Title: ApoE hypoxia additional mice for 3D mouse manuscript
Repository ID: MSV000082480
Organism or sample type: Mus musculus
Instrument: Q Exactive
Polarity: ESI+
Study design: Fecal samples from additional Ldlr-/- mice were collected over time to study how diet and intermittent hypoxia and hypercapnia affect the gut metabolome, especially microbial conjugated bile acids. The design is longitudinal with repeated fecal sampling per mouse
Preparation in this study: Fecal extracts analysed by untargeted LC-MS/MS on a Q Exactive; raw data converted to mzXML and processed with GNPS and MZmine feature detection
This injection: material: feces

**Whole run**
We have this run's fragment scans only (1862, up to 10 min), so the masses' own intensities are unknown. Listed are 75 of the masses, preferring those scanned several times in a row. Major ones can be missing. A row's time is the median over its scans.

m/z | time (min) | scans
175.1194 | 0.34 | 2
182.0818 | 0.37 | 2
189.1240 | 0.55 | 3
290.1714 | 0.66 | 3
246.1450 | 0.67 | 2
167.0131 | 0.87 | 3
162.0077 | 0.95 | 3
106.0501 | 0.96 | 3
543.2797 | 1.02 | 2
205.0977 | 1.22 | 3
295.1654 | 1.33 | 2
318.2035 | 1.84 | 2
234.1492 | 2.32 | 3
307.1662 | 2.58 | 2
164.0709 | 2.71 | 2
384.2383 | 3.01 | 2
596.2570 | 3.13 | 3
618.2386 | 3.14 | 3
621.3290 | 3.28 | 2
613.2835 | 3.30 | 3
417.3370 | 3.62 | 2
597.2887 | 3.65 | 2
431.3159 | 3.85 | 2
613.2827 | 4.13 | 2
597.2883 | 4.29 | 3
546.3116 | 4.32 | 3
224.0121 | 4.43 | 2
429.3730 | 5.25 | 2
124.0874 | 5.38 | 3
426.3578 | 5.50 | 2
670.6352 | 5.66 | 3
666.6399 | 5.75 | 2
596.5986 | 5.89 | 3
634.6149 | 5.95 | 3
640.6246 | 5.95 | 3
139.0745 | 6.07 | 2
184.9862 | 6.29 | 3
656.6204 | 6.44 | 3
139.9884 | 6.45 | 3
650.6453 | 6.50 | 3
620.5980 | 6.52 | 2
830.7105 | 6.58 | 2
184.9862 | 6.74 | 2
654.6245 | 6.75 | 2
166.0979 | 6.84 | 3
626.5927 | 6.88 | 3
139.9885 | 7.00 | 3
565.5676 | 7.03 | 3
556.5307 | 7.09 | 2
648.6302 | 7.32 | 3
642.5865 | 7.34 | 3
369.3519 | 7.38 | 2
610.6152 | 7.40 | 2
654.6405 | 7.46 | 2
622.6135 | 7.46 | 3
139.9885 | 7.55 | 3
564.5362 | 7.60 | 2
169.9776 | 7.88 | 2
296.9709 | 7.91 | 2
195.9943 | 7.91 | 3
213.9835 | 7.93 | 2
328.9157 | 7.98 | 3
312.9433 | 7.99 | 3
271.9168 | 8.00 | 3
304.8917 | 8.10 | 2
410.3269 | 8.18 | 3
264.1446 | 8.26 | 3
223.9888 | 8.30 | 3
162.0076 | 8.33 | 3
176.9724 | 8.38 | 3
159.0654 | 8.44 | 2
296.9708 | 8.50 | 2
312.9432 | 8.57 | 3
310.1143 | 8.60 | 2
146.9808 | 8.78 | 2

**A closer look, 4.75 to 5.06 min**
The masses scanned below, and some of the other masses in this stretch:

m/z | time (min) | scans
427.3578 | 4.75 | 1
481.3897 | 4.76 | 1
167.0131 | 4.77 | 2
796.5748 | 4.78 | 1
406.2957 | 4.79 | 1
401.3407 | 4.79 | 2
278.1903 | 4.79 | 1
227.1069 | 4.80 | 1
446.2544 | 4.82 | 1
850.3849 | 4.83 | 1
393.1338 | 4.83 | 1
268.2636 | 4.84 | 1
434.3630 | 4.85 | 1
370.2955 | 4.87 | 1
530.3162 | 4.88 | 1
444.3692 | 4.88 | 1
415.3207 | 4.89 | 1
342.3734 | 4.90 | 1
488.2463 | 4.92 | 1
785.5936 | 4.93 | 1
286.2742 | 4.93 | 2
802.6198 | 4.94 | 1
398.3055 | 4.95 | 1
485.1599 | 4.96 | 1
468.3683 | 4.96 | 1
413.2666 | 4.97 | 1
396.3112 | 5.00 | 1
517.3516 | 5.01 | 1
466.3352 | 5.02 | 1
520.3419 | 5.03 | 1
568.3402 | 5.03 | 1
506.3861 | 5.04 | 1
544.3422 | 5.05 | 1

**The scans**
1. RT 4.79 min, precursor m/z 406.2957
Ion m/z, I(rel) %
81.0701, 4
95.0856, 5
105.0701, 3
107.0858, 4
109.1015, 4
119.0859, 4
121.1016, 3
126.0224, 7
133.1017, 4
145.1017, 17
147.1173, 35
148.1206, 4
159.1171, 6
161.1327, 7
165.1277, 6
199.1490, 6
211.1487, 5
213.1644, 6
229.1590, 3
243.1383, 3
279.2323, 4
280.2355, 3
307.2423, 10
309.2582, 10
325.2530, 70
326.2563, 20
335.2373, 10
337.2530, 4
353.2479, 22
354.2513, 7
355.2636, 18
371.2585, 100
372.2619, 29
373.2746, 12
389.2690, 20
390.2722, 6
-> Ion formula C24H40NO4+; adduct and structure open.
Fragment ions:
81.0701 C6H9+
95.0856 C7H11+
107.0858 C8H11+
109.1015 C8H13+
145.1017 C11H13+
147.1173 C11H15+
159.1171 C12H15+
161.1327 C12H17+
165.1277 C11H17O+
199.1490 C15H19+
211.1487 C16H19+
213.1644 C16H21+
279.2323 C18H31O2+
307.2423 C23H31+
309.2582 C23H33+
325.2530 C23H33O+
335.2373 C24H31O+
353.2479 C24H33O2+
371.2585 C24H35O3+
389.2690 C24H37O4+

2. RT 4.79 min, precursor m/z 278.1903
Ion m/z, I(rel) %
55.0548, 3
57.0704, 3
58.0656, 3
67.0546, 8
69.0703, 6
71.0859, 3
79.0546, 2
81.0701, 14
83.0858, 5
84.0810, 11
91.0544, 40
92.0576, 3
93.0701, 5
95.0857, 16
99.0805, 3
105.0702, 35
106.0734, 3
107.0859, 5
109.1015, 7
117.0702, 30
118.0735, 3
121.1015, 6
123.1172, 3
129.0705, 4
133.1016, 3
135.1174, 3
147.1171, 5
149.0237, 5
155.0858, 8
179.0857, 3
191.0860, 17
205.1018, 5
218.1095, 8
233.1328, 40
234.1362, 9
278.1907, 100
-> Ion formula C20H24N+; adduct and structure open. Class: Dibenzocycloheptenes.
Fragment ions:
55.0548 C4H7+
57.0704 C4H9+
58.0656 C3H8N+
67.0546 C5H7+
69.0703 C5H9+
71.0859 C5H11+
79.0546 C6H7+
81.0701 C6H9+
83.0858 C6H11+
84.0810 C5H10N+
91.0544 C7H7+
93.0701 C7H9+
95.0857 C7H11+
105.0702 C8H9+
107.0859 C8H11+
109.1015 C8H13+
117.0702 C9H9+
121.1015 C9H13+
123.1172 C9H15+
129.0705 C10H9+
133.1016 C10H13+
135.1174 C10H15+
147.1171 C11H15+
155.0858 C12H11+
179.0857 C14H11+
191.0860 C15H11+
205.1018 C16H13+
218.1095 C17H14+•
233.1328 C18H17+
278.1907 C20H24N+ precursor

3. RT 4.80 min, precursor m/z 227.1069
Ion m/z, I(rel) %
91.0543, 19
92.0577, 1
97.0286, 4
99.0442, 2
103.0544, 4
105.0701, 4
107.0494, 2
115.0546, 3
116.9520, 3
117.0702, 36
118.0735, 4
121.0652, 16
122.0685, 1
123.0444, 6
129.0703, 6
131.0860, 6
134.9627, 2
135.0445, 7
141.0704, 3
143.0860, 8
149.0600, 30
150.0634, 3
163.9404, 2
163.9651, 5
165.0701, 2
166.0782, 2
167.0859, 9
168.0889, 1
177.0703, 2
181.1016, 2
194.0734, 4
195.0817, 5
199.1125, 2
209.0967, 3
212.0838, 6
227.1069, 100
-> Ion formula C15H15O2+; adduct and structure open. Class: Stilbenes.
Fragment ions:
91.0543 C7H7+
97.0286 C5H5O2+
99.0442 C5H7O2+
103.0544 C8H7+
105.0701 C8H9+
107.0494 C7H7O+
115.0546 C9H7+
117.0702 C9H9+
121.0652 C8H9O+
123.0444 C7H7O2+
129.0703 C10H9+
131.0860 C10H11+
135.0445 C8H7O2+
141.0704 C11H9+
143.0860 C11H11+
149.0600 C9H9O2+
165.0701 C13H9+
167.0859 C13H11+
177.0703 C14H9+
181.1016 C14H13+
194.0734 C14H10O+•
195.0817 C14H11O+
199.1125 C14H15O+
209.0967 C15H13O+
212.0838 C14H12O2+•
227.1069 C15H15O2+ precursor

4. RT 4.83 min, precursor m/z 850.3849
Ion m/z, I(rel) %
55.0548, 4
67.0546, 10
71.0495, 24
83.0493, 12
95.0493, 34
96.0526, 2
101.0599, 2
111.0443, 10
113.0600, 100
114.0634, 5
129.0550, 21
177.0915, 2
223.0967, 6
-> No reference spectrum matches. Formula: undetermined. Small ions: 129.0550 C6H9O3+, 113.0600 C6H9O2+, 111.0443 C6H7O2+, 95.0493 C6H7O+, 83.0493 C5H7O+, 71.0495 C4H7O+, 67.0546 C5H7+.

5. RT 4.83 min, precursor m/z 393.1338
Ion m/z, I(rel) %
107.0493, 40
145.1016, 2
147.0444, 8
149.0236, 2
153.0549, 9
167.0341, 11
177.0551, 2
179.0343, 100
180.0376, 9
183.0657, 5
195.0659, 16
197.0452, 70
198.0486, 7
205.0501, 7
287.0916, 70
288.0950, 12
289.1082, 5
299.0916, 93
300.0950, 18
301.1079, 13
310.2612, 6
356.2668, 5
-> C23H21O6+; most likely C23H20O6 as [M+H]+. No structure assigned.
Ranked candidates for C23H20O6 [M+H]+:
COc1cc(O)c(Cc2ccccc2O)c(O)c1C(=O)C=Cc1ccc(O)cc1 0.17
methylphelligrin A, COc1cc2c(c(O)c1Cc1ccccc1O)C(=O)CC(c1ccc(O)cc1)O2 0.14
Methylphelligrin B, COc1cc(O)c2c(c1Cc1ccccc1O)OC(c1ccc(O)cc1)CC2=O 0.11
COc1cc(O)c(Cc2ccccc2O)c2c1C(=O)CC(c1ccc(O)cc1)O2 (in silico) 0.10
not listed 0.48
Fragment ions:
107.0493 C7H7O+
147.0444 C9H7O2+
153.0549 C8H9O3+
167.0341 C8H7O4+
179.0343 C9H7O4+
183.0657 C9H11O4+
195.0659 C10H11O4+
197.0452 C9H9O5+
205.0501 C11H9O4+
287.0916 C16H15O5+
289.1082 C16H17O5+
299.0916 C17H15O5+
301.1079 C17H17O5+

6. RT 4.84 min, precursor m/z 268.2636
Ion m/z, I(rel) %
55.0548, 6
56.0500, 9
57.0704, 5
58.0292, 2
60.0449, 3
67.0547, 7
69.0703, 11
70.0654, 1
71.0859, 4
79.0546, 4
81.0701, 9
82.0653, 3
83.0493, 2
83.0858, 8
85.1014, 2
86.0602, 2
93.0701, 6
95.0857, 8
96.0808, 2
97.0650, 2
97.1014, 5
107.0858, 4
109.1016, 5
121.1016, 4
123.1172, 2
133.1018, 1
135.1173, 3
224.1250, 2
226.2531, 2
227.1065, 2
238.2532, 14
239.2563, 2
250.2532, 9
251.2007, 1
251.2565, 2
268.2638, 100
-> Ion formula C17H34NO+; adduct and structure open.
Fragment ions:
55.0548 C4H7+
56.0500 C3H6N+
57.0704 C4H9+
58.0292 C2H4NO+
60.0449 C2H6NO+
67.0547 C5H7+
69.0703 C5H9+
70.0654 C4H8N+
71.0859 C5H11+
79.0546 C6H7+
81.0701 C6H9+
82.0653 C5H8N+
83.0493 C5H7O+
83.0858 C6H11+
85.1014 C6H13+
86.0602 C4H8NO+
93.0701 C7H9+
95.0857 C7H11+
96.0808 C6H10N+
97.0650 C6H9O+
97.1014 C7H13+
107.0858 C8H11+
109.1016 C8H13+
121.1016 C9H13+
123.1172 C9H15+
133.1018 C10H13+
135.1173 C10H15+
226.2531 C15H32N+
238.2532 C16H32N+
250.2532 C17H32N+
268.2638 C17H34NO+ precursor

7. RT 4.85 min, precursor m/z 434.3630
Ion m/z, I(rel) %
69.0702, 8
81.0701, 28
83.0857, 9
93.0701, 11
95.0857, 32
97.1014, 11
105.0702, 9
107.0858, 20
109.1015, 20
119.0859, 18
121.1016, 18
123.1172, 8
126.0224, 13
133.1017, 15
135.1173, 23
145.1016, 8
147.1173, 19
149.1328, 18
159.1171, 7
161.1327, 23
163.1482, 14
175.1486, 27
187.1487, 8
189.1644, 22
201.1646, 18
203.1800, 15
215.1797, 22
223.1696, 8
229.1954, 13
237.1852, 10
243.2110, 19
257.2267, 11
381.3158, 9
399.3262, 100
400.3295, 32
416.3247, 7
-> Ion formula C27H48NO3+; adduct and structure open.
Fragment ions:
69.0702 C5H9+
81.0701 C6H9+
83.0857 C6H11+
93.0701 C7H9+
95.0857 C7H11+
97.1014 C7H13+
105.0702 C8H9+
107.0858 C8H11+
109.1015 C8H13+
119.0859 C9H11+
121.1016 C9H13+
123.1172 C9H15+
133.1017 C10H13+
135.1173 C10H15+
145.1016 C11H13+
147.1173 C11H15+
149.1328 C11H17+
159.1171 C12H15+
161.1327 C12H17+
163.1482 C12H19+
175.1486 C13H19+
187.1487 C14H19+
189.1644 C14H21+
201.1646 C15H21+
203.1800 C15H23+
215.1797 C16H23+
223.1696 C14H23O2+
229.1954 C17H25+
237.1852 C15H25O2+
243.2110 C18H27+
257.2267 C19H29+
381.3158 C27H41O+
399.3262 C27H43O2+

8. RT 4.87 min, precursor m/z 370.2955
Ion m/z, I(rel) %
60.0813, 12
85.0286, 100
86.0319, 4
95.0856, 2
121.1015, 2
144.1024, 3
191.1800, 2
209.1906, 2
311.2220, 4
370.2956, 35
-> CAR 14:1, C21H39NO4, [M+H]+; acylcarnitine by its class-specific fragments.
Fragment ions:
60.0813 C3H10N+
85.0286 C4H5O2+
311.2220 C18H31O4+
370.2956 C21H40NO4+ precursor

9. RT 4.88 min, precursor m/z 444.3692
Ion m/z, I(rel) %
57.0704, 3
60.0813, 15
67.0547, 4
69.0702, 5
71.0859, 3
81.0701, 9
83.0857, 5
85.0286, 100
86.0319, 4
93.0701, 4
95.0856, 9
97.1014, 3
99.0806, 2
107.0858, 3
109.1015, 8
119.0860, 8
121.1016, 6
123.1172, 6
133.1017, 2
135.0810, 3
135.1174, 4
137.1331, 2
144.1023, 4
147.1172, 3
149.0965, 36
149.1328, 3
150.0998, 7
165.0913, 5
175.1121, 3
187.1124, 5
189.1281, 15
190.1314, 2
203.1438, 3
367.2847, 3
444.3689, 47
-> CAR 18:0;O, C25H49NO5, [M+H]+; acylcarnitine by its class-specific fragments.
Fragment ions:
60.0813 C3H10N+
67.0547 C5H7+
69.0702 C5H9+
81.0701 C6H9+
83.0857 C6H11+
85.0286 C4H5O2+
95.0856 C7H11+
109.1015 C8H13+
119.0860 C9H11+
121.1016 C9H13+
123.1172 C9H15+
149.0965 C10H13O+
165.0913 C10H13O2+
187.1124 C13H15O+
189.1281 C13H17O+
444.3689 C25H50NO5+ precursor

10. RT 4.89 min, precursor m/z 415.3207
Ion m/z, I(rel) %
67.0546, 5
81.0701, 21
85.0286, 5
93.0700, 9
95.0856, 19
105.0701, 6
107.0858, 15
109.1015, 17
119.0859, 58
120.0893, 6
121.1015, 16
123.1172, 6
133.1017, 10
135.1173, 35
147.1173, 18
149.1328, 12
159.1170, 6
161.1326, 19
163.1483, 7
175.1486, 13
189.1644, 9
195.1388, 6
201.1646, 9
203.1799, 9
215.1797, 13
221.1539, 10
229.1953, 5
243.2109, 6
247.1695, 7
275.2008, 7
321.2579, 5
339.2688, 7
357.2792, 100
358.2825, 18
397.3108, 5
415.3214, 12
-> Ion formula C27H43O3+; adduct and structure open.
Fragment ions:
67.0546 C5H7+
81.0701 C6H9+
85.0286 C4H5O2+
93.0700 C7H9+
95.0856 C7H11+
105.0701 C8H9+
107.0858 C8H11+
109.1015 C8H13+
119.0859 C9H11+
121.1015 C9H13+
123.1172 C9H15+
133.1017 C10H13+
135.1173 C10H15+
147.1173 C11H15+
149.1328 C11H17+
159.1170 C12H15+
161.1326 C12H17+
163.1483 C12H19+
175.1486 C13H19+
189.1644 C14H21+
195.1388 C12H19O2+
201.1646 C15H21+
203.1799 C15H23+
215.1797 C16H23+
221.1539 C14H21O2+
229.1953 C17H25+
243.2109 C18H27+
247.1695 C16H23O2+
275.2008 C18H27O2+
321.2579 C24H33+
339.2688 C24H35O+
357.2792 C24H37O2+
397.3108 C27H41O2+
415.3214 C27H43O3+ precursor

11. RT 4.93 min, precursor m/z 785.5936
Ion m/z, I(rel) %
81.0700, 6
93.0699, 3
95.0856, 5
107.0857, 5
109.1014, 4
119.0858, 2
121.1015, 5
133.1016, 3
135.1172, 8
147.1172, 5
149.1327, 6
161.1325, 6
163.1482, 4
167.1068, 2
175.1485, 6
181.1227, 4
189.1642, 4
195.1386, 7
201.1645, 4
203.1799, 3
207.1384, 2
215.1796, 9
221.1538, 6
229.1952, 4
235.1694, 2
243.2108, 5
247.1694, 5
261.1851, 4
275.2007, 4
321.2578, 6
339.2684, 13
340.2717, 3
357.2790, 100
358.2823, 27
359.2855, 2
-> Ion formula C48H81O8+; adduct and structure open.
Fragment ions:
81.0700 C6H9+
95.0856 C7H11+
107.0857 C8H11+
109.1014 C8H13+
121.1015 C9H13+
135.1172 C10H15+
147.1172 C11H15+
149.1327 C11H17+
161.1325 C12H17+
163.1482 C12H19+
175.1485 C13H19+
189.1642 C14H21+
195.1386 C12H19O2+
215.1796 C16H23+
221.1538 C14H21O2+
229.1952 C17H25+
243.2108 C18H27+
247.1694 C16H23O2+
321.2578 C24H33+
339.2684 C24H35O+
357.2790 C24H37O2+

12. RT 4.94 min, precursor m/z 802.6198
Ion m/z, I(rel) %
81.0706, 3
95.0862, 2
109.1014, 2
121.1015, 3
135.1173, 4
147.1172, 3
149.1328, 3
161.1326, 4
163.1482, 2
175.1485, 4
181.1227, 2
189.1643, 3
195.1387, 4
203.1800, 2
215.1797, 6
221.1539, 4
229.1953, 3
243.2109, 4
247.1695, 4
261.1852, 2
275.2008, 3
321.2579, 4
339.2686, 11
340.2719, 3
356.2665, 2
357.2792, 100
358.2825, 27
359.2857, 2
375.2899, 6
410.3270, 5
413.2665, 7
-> Ion formula C48H84NO8+; adduct and structure open. This ion alone may not settle the call.
Fragment ions:
135.1173 C10H15+
195.1387 C12H19O2+
215.1797 C16H23+
221.1539 C14H21O2+
339.2686 C24H35O+
357.2792 C24H37O2+
375.2899 C24H39O3+
410.3270 C24H44NO4+

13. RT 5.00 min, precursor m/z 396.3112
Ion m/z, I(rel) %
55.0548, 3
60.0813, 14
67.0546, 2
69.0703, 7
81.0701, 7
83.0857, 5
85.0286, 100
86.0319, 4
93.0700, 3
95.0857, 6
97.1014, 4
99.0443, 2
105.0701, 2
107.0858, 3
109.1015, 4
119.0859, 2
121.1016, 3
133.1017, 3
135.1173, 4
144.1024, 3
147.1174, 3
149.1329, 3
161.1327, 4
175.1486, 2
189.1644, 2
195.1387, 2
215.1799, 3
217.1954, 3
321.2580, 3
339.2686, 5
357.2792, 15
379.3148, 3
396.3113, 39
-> Ion formula C23H42NO4+; adduct and structure open. Class: Fatty Acyls.
Fragment ions:
60.0813 C3H10N+
69.0703 C5H9+
81.0701 C6H9+
83.0857 C6H11+
85.0286 C4H5O2+
95.0857 C7H11+
109.1015 C8H13+
135.1173 C10H15+
396.3113 C23H42NO4+ precursor

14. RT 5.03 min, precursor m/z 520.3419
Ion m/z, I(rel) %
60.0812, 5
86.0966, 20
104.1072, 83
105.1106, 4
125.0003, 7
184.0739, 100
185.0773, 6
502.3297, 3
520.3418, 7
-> LPC 18:2, C26H50NO7P, [M+H]+; lysophosphatidylcholine by its class-specific fragments.
Fragment ions:
60.0812 C3H10N+
86.0966 C5H12N+
104.1072 C5H14NO+
125.0003 C2H6O4P+
184.0739 C5H15NO4P+
520.3418 C26H51NO7P+ precursor

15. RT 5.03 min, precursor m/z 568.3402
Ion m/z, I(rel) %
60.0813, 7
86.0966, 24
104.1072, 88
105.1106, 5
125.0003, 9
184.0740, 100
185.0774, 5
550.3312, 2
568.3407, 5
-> [M+H]+ of LPC 22:6, C30H50NO7P (rule-based lipid annotation). Double-bond position and branching are not determined.
Fragment ions:
60.0813 C3H10N+
86.0966 C5H12N+
104.1072 C5H14NO+
125.0003 C2H6O4P+
184.0740 C5H15NO4P+
568.3407 C30H51NO7P+ precursor

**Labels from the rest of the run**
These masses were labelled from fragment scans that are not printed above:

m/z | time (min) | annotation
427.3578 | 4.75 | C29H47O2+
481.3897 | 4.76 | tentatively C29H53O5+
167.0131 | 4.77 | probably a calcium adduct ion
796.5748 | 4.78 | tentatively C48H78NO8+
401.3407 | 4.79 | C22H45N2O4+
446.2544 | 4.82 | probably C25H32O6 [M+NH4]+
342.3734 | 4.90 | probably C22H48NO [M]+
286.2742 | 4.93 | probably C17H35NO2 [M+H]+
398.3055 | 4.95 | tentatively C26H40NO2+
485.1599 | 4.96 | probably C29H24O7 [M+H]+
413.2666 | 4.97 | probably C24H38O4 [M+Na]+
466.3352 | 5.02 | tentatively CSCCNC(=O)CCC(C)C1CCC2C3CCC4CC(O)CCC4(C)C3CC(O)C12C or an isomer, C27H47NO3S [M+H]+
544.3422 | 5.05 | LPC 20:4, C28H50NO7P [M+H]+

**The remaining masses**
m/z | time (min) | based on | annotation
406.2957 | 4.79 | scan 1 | C24H40NO4+
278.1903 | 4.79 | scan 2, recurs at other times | C20H24N+ (perhaps background, or a peak's tail)
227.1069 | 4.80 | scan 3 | C15H15O2+
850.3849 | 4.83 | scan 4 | unlabelled
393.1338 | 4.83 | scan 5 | probably C23H20O6 [M+H]+
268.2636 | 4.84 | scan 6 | C17H34NO+
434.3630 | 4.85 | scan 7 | C27H48NO3+
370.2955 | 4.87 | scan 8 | CAR 14:1, C21H39NO4 [M+H]+
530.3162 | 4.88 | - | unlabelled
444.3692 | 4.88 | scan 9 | CAR 18:0;O, C25H49NO5 [M+H]+
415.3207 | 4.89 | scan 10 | C27H43O3+
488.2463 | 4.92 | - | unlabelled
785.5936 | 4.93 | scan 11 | C48H81O8+
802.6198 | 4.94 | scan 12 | probably C48H84NO8+
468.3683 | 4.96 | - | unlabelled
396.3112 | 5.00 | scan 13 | C23H42NO4+
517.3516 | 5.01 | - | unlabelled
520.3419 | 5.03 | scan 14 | LPC 18:2, C26H50NO7P [M+H]+
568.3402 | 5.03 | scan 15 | LPC 22:6, C30H50NO7P [M+H]+
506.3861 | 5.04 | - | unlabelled